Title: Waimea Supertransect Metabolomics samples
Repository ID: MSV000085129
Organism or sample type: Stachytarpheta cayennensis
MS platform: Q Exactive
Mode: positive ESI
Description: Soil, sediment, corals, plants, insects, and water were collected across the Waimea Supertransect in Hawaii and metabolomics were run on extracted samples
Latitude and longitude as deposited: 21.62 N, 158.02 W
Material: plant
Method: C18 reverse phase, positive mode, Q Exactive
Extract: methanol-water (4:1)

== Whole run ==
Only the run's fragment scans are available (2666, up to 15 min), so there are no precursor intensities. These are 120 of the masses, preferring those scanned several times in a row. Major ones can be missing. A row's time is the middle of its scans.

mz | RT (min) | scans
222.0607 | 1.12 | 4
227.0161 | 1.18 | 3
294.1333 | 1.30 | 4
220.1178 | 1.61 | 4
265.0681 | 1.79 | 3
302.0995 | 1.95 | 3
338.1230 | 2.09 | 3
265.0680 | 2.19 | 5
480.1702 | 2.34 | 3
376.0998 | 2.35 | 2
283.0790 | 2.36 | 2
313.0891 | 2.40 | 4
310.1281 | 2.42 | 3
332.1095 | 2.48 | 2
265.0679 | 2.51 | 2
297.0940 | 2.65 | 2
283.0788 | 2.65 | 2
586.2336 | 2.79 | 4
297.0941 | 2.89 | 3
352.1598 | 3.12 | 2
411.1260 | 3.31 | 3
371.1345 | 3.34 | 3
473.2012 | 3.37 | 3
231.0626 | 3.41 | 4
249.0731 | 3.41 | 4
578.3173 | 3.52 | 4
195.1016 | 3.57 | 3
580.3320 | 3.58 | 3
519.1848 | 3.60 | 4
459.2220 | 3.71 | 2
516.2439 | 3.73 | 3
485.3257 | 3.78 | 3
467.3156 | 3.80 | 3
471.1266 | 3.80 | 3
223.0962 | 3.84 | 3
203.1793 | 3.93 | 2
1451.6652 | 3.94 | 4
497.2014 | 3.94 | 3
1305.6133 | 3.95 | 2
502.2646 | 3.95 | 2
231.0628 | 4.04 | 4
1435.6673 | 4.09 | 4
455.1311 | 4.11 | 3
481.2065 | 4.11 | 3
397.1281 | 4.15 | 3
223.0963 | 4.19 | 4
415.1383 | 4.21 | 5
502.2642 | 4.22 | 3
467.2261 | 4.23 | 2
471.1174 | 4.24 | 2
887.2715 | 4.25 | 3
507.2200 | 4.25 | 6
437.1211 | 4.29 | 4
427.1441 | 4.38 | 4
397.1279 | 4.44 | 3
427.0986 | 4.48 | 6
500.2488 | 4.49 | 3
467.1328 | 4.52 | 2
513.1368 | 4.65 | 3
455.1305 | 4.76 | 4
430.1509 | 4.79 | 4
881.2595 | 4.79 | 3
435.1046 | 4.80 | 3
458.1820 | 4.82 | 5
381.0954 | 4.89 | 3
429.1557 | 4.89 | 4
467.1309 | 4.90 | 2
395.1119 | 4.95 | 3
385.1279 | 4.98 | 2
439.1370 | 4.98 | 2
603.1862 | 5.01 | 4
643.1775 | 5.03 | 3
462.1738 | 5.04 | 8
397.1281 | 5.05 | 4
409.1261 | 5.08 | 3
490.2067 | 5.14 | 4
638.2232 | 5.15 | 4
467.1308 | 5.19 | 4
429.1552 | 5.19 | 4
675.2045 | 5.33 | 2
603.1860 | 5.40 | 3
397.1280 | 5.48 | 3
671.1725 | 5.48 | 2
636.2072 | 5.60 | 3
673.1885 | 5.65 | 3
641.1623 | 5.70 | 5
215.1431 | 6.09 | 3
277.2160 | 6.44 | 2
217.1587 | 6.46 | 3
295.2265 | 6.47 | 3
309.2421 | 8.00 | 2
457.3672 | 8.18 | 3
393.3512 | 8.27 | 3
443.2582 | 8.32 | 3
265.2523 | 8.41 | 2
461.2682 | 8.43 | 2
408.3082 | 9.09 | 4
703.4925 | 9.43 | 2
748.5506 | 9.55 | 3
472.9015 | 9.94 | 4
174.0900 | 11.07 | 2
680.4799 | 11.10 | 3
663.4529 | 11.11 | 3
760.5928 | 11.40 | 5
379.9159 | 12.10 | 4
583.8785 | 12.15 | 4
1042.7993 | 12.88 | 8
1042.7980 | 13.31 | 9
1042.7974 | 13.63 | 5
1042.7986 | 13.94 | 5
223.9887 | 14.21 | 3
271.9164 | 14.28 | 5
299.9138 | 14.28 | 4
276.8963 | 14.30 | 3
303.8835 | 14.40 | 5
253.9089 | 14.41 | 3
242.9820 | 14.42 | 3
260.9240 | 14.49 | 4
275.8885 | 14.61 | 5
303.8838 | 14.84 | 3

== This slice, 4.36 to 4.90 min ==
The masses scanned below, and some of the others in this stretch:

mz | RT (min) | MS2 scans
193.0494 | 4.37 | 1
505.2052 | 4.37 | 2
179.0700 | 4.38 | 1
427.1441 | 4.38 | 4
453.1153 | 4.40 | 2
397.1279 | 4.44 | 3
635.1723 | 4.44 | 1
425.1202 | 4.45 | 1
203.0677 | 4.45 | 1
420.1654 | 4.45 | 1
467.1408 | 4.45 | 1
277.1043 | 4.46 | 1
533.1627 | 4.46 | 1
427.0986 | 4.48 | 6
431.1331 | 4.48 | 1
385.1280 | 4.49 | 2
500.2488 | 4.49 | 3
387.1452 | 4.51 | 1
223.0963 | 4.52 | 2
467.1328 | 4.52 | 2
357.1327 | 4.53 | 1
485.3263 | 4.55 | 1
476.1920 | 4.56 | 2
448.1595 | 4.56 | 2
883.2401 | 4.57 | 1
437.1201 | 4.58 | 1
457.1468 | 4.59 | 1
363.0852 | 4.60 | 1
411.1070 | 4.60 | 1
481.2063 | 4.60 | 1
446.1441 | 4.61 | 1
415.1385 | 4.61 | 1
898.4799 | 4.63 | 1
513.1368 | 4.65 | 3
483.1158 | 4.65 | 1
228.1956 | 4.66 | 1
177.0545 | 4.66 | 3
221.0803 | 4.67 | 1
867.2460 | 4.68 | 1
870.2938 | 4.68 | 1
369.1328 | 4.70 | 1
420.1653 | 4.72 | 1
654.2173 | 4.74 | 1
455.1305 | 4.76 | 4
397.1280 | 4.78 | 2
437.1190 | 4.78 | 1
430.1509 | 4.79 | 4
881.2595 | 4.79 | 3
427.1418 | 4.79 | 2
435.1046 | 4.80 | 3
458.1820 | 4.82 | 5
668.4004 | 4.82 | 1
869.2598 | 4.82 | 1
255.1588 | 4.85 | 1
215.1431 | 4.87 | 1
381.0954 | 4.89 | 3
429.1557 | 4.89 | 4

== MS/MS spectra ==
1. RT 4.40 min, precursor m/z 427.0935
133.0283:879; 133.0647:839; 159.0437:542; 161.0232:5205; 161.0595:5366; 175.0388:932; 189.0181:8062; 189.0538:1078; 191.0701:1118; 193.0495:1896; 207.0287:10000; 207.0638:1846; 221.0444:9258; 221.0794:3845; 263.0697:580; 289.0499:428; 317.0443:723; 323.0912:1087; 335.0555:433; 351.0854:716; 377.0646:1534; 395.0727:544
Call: Probably not a sample metabolite as such: calcium adduct ion, CaC14H27O10S+. Estimated probability 0.64.

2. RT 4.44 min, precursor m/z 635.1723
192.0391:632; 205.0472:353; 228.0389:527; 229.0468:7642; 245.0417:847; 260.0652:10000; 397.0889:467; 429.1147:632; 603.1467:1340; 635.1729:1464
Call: Best ion formula, uncertain: C31H32NaO13+. Estimated probability 0.66.
Fragment ions: 229.0468 = C11H10NaO4+; 245.0417 = C11H10NaO5+; 260.0652 = C12H13NaO5+•; 397.0889 = C19H18NaO8+; 429.1147 = C20H22NaO9+; 603.1467 = C30H28NaO12+ loss of CH4O; 635.1729 = C31H32NaO13+ (precursor)

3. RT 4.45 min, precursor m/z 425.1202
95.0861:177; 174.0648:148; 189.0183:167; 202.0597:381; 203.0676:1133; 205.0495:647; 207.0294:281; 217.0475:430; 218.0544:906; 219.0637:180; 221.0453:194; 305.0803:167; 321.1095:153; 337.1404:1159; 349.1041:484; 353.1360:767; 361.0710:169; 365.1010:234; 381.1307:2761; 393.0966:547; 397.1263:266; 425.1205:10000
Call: Best ion formula, uncertain: C21H22NaO8+. Estimated probability 0.59.
Fragment ions: 95.0861 = C7H11+; 202.0597 = C10H11NaO3+•; 203.0676 = C10H12NaO3+; 205.0495 = C11H9O4+; 207.0294 = C10H7O5+; 217.0475 = C10H10NaO4+; 218.0544 = C10H11NaO4+•; 219.0637 = C10H12NaO4+; 221.0453 = C11H9O5+; 305.0803 = C19H13O4+; 321.1095 = C18H18NaO4+; 337.1404 = C19H22NaO4+ loss of C2O4; 349.1041 = C19H18NaO5+ loss of C2H4O3; 353.1360 = C19H22NaO5+ loss of C2O3; 365.1010 = C19H18NaO6+ loss of C2H4O2; 381.1307 = C20H22NaO6+ loss of CO2; 397.1263 = C20H22NaO7+ loss of CO; 425.1205 = C21H22NaO8+ (precursor)

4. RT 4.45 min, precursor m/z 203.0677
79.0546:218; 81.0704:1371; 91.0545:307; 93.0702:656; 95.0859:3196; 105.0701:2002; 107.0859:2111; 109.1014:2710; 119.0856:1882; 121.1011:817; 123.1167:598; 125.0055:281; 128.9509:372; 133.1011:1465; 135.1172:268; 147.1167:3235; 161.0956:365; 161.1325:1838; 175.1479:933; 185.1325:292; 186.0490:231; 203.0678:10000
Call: Composition C10H12NaO3+; not identified further.

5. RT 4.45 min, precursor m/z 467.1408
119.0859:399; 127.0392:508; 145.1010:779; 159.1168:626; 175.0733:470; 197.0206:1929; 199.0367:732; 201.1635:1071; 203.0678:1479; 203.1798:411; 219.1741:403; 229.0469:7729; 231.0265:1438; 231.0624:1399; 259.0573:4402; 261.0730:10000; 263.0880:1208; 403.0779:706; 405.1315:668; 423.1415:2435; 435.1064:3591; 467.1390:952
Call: Fragments with one fitting formula: 159.1168 C12H15+, 145.1010 C11H13+, 127.0392 C6H7O3+. No confident formula. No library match.

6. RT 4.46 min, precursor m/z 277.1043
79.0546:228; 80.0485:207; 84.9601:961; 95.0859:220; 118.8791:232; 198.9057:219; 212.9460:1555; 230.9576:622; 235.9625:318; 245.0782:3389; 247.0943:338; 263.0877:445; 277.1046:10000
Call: C13H18NaO5+; most likely C13H18O5 as [M+Na]+. No structure assigned.

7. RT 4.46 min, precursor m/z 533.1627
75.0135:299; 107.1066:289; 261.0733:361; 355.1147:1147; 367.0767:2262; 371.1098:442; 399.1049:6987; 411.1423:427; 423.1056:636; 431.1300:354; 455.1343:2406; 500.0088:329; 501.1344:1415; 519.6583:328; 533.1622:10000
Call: Best ion formula, uncertain: C24H30NaO12+. Estimated probability 0.79.
Fragment ions: 261.0733 = C12H14NaO5+; 355.1147 = C18H20NaO6+; 371.1098 = C18H20NaO7+; 399.1049 = C19H20NaO8+; 411.1423 = C21H24NaO7+; 455.1343 = C24H23O9+; 533.1622 = C24H30NaO12+ (precursor)

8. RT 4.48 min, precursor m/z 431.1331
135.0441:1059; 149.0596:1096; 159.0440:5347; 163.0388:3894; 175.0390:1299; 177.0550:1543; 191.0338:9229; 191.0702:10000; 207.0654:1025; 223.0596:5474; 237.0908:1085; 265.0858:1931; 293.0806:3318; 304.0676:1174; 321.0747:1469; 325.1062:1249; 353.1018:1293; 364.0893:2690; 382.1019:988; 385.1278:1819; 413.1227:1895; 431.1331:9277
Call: Composition C22H23O9+; not identified further. Estimated probability 0.99.
Fragment ions: 135.0441 = C8H7O2+; 149.0596 = C9H9O2+; 159.0440 = C10H7O2+; 163.0388 = C9H7O3+; 175.0390 = C10H7O3+; 177.0550 = C10H9O3+; 191.0338 = C10H7O4+; 191.0702 = C11H11O3+; 207.0654 = C11H11O4+; 223.0596 = C11H11O5+; 237.0908 = C16H13O2+; 265.0858 = C17H13O3+; 293.0806 = C18H13O4+; 353.1018 = C20H17O6+ loss of C2H6O3; 385.1278 = C21H21O7+ loss of CH2O2; 413.1227 = C22H21O8+ loss of H2O; 431.1331 = C22H23O9+ (precursor)

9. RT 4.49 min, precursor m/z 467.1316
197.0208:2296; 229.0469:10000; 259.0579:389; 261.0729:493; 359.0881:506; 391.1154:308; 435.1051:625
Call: Best ion formula, uncertain: C23H24NaO9+. This ion alone may not settle the call. Estimated probability 0.70.
Fragment ions: 197.0208 = C10H6NaO3+; 229.0469 = C11H10NaO4+; 261.0729 = C12H14NaO5+; 435.1051 = C22H20NaO8+ loss of CH4O

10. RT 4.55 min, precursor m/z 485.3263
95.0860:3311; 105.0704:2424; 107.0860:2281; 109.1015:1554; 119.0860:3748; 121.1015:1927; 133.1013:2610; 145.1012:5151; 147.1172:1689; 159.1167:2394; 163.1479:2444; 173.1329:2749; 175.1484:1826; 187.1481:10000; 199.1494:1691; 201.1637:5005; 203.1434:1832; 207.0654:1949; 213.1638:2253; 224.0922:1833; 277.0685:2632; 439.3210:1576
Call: Composition C30H45O5+; not identified further. Estimated probability 1.00. Likely class: Prenol lipids.
Fragment ions: 95.0860 = C7H11+; 105.0704 = C8H9+; 107.0860 = C8H11+; 109.1015 = C8H13+; 119.0860 = C9H11+; 121.1015 = C9H13+; 133.1013 = C10H13+; 145.1012 = C11H13+; 147.1172 = C11H15+; 159.1167 = C12H15+; 163.1479 = C12H19+; 173.1329 = C13H17+; 175.1484 = C13H19+; 187.1481 = C14H19+; 199.1494 = C15H19+; 201.1637 = C15H21+; 203.1434 = C14H19O+; 207.0654 = C11H11O4+; 213.1638 = C16H21+; 439.3210 = C29H43O3+ loss of CH2O2

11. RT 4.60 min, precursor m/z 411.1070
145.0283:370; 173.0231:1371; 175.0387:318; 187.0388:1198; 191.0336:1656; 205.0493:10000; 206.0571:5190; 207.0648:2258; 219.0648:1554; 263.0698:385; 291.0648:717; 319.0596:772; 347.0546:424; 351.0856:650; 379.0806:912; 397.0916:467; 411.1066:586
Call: Best ion formula, uncertain: C22H19O8+. Estimated probability 0.52.
Fragment ions: 187.0388 = C11H7O3+; 191.0336 = C10H7O4+; 205.0493 = C11H9O4+; 206.0571 = C11H10O4+•; 207.0648 = C11H11O4+; 219.0648 = C12H11O4+; 291.0648 = C18H11O4+; 319.0596 = C19H11O5+ loss of C3H8O3; 347.0546 = C20H11O6+; 351.0856 = C20H15O6+ loss of C2H4O2; 379.0806 = C21H15O7+ loss of CH4O; 397.0916 = C21H17O8+ loss of CH2; 411.1066 = C22H19O8+ (precursor)

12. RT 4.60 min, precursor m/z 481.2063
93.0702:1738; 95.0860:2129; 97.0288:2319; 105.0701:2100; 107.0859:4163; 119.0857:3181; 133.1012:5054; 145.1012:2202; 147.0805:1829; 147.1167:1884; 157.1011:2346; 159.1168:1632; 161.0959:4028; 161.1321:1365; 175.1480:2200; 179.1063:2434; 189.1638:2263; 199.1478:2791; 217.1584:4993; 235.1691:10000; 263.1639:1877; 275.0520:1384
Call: Best ion formula, uncertain: C24H33O10+. Estimated probability 0.69.
Fragment ions: 93.0702 = C7H9+; 95.0860 = C7H11+; 97.0288 = C5H5O2+; 105.0701 = C8H9+; 107.0859 = C8H11+; 119.0857 = C9H11+; 133.1012 = C10H13+; 145.1012 = C11H13+; 147.0805 = C10H11O+; 147.1167 = C11H15+; 157.1011 = C12H13+; 159.1168 = C12H15+; 161.0959 = C11H13O+; 161.1321 = C12H17+; 175.1480 = C13H19+; 179.1063 = C11H15O2+; 189.1638 = C14H21+; 199.1478 = C15H19+; 217.1584 = C15H21O+; 235.1691 = C15H23O2+; 263.1639 = C16H23O3+

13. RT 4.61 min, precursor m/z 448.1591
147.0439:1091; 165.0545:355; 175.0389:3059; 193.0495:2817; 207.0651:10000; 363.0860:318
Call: C22H26NO9+; most likely C22H22O9 as [M+NH4]+. No structure assigned. Estimated probability 0.73.
Fragment ions: 147.0439 = C9H7O2+; 175.0389 = C10H7O3+; 193.0495 = C10H9O4+; 207.0651 = C11H11O4+
Chance of each structure for C22H22O9 [M+NH4]+: 0.21 COc1cc(C=CC(=O)Oc2c(OC)cc(C=CC(=O)O)cc2OC)cc(OC)c1O; 0.79 none of these

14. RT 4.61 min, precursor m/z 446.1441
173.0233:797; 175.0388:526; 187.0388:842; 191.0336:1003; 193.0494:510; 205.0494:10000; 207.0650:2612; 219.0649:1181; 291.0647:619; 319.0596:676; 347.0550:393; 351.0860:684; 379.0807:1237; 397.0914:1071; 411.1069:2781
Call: Composition C22H24NO9+; not identified further. Estimated probability 0.98.
Fragment ions: 175.0388 = C10H7O3+; 187.0388 = C11H7O3+; 191.0336 = C10H7O4+; 193.0494 = C10H9O4+; 205.0494 = C11H9O4+; 207.0650 = C11H11O4+; 219.0649 = C12H11O4+; 319.0596 = C19H11O5+; 351.0860 = C20H15O6+; 379.0807 = C21H15O7+; 397.0914 = C21H17O8+; 411.1069 = C22H19O8+ loss of H2O + NH3

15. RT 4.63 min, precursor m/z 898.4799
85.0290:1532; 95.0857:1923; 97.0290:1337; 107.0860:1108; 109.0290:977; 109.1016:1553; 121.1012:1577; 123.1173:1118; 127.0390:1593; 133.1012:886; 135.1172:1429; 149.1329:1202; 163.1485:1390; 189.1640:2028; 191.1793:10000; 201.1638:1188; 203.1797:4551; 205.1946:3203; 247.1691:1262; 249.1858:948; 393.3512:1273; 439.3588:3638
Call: C45H72NO17+; most likely C45H68O17 as [M+NH4]+. No structure assigned. Estimated probability 0.96. Likely class: Prenol lipids.
Fragment ions: 85.0290 = C4H5O2+; 95.0857 = C7H11+; 97.0290 = C5H5O2+; 107.0860 = C8H11+; 109.0290 = C6H5O2+; 109.1016 = C8H13+; 121.1012 = C9H13+; 123.1173 = C9H15+; 127.0390 = C6H7O3+; 133.1012 = C10H13+; 135.1172 = C10H15+; 149.1329 = C11H17+; 163.1485 = C12H19+; 189.1640 = C14H21+; 191.1793 = C14H23+; 201.1638 = C15H21+; 203.1797 = C15H23+; 205.1946 = C15H25+; 247.1691 = C16H23O2+; 249.1858 = C16H25O2+; 393.3512 = C29H45+; 439.3588 = C30H47O2+

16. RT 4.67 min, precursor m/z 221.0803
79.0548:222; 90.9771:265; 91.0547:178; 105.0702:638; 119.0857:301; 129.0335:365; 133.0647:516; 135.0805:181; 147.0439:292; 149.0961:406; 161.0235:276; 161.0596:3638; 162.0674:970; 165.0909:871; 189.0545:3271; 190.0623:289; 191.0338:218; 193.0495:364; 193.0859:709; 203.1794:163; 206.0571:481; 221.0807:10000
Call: Composition C12H13O4+; not identified further. Estimated probability 1.00.
Fragment ions: 79.0548 = C6H7+; 91.0547 = C7H7+; 105.0702 = C8H9+; 119.0857 = C9H11+; 129.0335 = C9H5O+ loss of C3H8O3; 133.0647 = C9H9O+ loss of C3H4O3; 135.0805 = C9H11O+ loss of C3H2O3; 147.0439 = C9H7O2+ loss of C3H6O2; 149.0961 = C10H13O+ loss of C2O3; 161.0235 = C9H5O3+ loss of C3H8O; 161.0596 = C10H9O2+ loss of C2H4O2; 162.0674 = C10H10O2+•; 165.0909 = C10H13O2+ loss of C2O2; 189.0545 = C11H9O3+ loss of CH4O; 191.0338 = C10H7O4+ loss of C2H6; 193.0495 = C10H9O4+ loss of C2H4; 193.0859 = C11H13O3+ loss of CO; 206.0571 = C11H10O4+•; 221.0807 = C12H13O4+ (precursor)

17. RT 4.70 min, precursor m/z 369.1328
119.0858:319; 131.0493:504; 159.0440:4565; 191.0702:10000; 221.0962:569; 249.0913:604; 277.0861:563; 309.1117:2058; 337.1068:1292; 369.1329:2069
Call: Composition C21H21O6+; not identified further. Estimated probability 0.99.
Fragment ions: 131.0493 = C9H7O+; 159.0440 = C10H7O2+; 191.0702 = C11H11O3+; 221.0962 = C16H13O+; 249.0913 = C17H13O2+; 277.0861 = C18H13O3+ loss of C3H8O3; 309.1117 = C19H17O4+ loss of C2H4O2; 337.1068 = C20H17O5+ loss of CH4O; 369.1329 = C21H21O6+ (precursor)

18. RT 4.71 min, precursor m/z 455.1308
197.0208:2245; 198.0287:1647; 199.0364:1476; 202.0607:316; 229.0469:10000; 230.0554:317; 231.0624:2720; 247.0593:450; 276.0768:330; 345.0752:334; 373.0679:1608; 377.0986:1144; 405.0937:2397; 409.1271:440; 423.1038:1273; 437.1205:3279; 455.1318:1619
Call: Best ion formula, uncertain: C22H24NaO9+. Estimated probability 0.66.
Fragment ions: 197.0208 = C10H6NaO3+; 198.0287 = C10H7NaO3+•; 199.0364 = C10H8NaO3+; 229.0469 = C11H10NaO4+; 231.0624 = C11H12NaO4+; 409.1271 = C21H22NaO7+ loss of CH2O2; 437.1205 = C22H22NaO8+ loss of H2O; 455.1318 = C22H24NaO9+ (precursor)

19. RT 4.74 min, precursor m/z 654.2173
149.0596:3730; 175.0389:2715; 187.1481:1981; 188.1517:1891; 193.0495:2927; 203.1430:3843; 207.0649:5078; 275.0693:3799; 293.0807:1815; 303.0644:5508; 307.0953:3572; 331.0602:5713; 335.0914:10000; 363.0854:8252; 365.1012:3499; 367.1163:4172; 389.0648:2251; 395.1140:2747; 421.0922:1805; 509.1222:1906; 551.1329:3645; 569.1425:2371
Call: C33H36NO13+; most likely C33H32O13 as [M+NH4]+. No structure assigned. Estimated probability 0.91.
Fragment ions: 149.0596 = C9H9O2+; 175.0389 = C10H7O3+; 187.1481 = C14H19+; 193.0495 = C10H9O4+; 203.1430 = C14H19O+; 207.0649 = C11H11O4+; 293.0807 = C18H13O4+; 331.0602 = C20H11O5+; 335.0914 = C20H15O5+; 365.1012 = C21H17O6+; 389.0648 = C22H13O7+; 395.1140 = C22H19O7+; 421.0922 = C23H17O8+; 509.1222 = C30H21O8+; 551.1329 = C32H23O9+

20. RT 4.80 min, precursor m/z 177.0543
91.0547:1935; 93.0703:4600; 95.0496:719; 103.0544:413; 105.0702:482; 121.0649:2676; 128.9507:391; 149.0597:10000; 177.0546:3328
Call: Composition C10H9O3+; not identified further. Estimated probability 1.00.
Fragment ions: 91.0547 = C7H7+ loss of C3H2O3; 93.0703 = C7H9+ loss of C3O3; 95.0496 = C6H7O+ loss of C4H2O2; 103.0544 = C8H7+ loss of C2H2O3; 105.0702 = C8H9+ loss of C2O3; 121.0649 = C8H9O+ loss of C2O2; 149.0597 = C9H9O2+ loss of CO; 177.0546 = C10H9O3+ (precursor)

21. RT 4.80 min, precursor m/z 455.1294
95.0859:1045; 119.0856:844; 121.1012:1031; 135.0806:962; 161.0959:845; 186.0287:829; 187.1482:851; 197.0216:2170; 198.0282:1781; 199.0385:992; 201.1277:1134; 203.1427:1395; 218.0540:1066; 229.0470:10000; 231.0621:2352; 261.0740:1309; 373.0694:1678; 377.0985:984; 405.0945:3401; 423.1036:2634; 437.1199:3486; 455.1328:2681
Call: Best ion formula, uncertain: C22H24NaO9+. Estimated probability 0.66.
Fragment ions: 95.0859 = C7H11+; 119.0856 = C9H11+; 121.1012 = C9H13+; 135.0806 = C9H11O+; 161.0959 = C11H13O+; 187.1482 = C14H19+; 197.0216 = C10H6NaO3+; 198.0282 = C10H7NaO3+•; 199.0385 = C12H7O3+; 201.1277 = C14H17O+; 203.1427 = C14H19O+; 229.0470 = C11H10NaO4+; 261.0740 = C12H14NaO5+; 437.1199 = C22H22NaO8+ loss of H2O; 455.1328 = C22H24NaO9+ (precursor)

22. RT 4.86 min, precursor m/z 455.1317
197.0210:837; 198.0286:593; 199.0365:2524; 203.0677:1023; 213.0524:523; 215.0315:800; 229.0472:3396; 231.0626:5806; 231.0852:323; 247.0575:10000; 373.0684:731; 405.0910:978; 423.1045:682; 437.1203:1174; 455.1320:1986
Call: C22H24NaO9+; most likely C22H24O9 as [M+Na]+. No structure assigned. Estimated probability 0.96.
Fragment ions: 197.0210 = C10H6NaO3+; 199.0365 = C10H8NaO3+; 203.0677 = C10H12NaO3+; 213.0524 = C11H10NaO3+; 215.0315 = C10H8NaO4+; 229.0472 = C11H10NaO4+; 231.0626 = C11H12NaO4+; 247.0575 = C11H12NaO5+; 423.1045 = C21H20NaO8+ loss of CH4O; 437.1203 = C22H22NaO8+ loss of H2O; 455.1320 = C22H24NaO9+ (precursor)

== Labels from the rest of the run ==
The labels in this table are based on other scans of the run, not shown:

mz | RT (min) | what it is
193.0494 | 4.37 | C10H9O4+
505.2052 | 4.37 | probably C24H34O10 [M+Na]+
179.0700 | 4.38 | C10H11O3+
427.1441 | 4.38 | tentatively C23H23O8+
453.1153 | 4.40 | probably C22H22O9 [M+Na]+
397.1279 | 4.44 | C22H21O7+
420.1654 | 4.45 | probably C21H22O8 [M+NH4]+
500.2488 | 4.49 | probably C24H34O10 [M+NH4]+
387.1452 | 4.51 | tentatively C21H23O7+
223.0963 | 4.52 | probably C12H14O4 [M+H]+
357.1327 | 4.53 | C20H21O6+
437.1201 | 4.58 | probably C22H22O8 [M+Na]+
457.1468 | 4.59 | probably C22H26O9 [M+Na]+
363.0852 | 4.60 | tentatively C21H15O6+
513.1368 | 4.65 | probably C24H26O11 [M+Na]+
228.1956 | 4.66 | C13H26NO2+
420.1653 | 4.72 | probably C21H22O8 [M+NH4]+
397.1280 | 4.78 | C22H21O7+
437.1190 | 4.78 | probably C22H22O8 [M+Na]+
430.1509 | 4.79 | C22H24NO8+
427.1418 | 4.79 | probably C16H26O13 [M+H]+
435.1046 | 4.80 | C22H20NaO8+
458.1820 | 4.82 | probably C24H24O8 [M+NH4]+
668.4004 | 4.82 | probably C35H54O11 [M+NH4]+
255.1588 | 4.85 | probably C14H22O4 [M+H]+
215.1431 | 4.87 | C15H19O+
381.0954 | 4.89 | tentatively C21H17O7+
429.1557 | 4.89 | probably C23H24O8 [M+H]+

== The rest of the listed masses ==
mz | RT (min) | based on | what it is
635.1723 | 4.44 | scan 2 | tentatively C31H32NaO13+
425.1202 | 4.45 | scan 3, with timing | probably [M+Na]+ of the molecule that gives 420.1654 (C21H22O8)
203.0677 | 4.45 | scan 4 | probably C10H12NaO3+
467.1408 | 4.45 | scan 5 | not assigned
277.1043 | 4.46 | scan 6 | probably C13H18O5 [M+Na]+
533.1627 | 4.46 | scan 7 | tentatively C24H30NaO12+
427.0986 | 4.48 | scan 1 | probably a calcium adduct ion
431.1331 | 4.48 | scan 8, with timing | probably [M+H]+ of the molecule that gives 453.1153 (C22H22O9)
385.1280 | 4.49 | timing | probably [M+H-H2O]+ of the molecule that gives 420.1654 (C21H22O8)
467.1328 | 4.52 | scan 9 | tentatively C23H24NaO9+
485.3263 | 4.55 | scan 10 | C30H45O5+
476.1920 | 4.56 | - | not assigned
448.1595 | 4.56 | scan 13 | probably C22H22O9 [M+NH4]+
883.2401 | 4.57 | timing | probably [2M+Na]+ of the molecule that gives 448.1595 (C22H22O9)
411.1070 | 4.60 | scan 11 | tentatively C22H19O8+
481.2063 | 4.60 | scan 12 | tentatively C24H33O10+
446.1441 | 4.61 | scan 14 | C22H24NO9+
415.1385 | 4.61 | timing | probably [M+H]+ of the molecule that gives 437.1201 (C22H22O8)
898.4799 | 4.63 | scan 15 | probably C45H68O17 [M+NH4]+
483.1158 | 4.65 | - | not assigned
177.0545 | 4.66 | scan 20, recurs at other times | C10H9O3+ (perhaps background, or a peak's tail)
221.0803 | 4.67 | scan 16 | C12H13O4+
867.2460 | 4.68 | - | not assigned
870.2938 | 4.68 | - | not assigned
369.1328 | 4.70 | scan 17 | C21H21O6+
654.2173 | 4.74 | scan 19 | probably C33H32O13 [M+NH4]+
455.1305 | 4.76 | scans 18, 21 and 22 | probably C22H24O9 [M+Na]+
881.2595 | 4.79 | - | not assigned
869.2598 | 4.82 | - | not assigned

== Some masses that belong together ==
- At 4.40 min, 2 masses probably come from one molecule, C22H22O9: 453.1153 [M+Na]+ and 431.1331 [M+H]+.
- At 4.45 min, 3 masses probably come from one molecule, C21H22O8: 420.1654 [M+NH4]+, 425.1202 [M+Na]+ and 385.1280 [M+H-H2O]+.
- At 4.56 min, 2 masses probably come from one molecule, C22H22O9: 448.1595 [M+NH4]+ and 883.2401 [2M+Na]+.
- At 4.58 min, 2 masses probably come from one molecule, C22H22O8: 437.1201 [M+Na]+ and 415.1385 [M+H]+.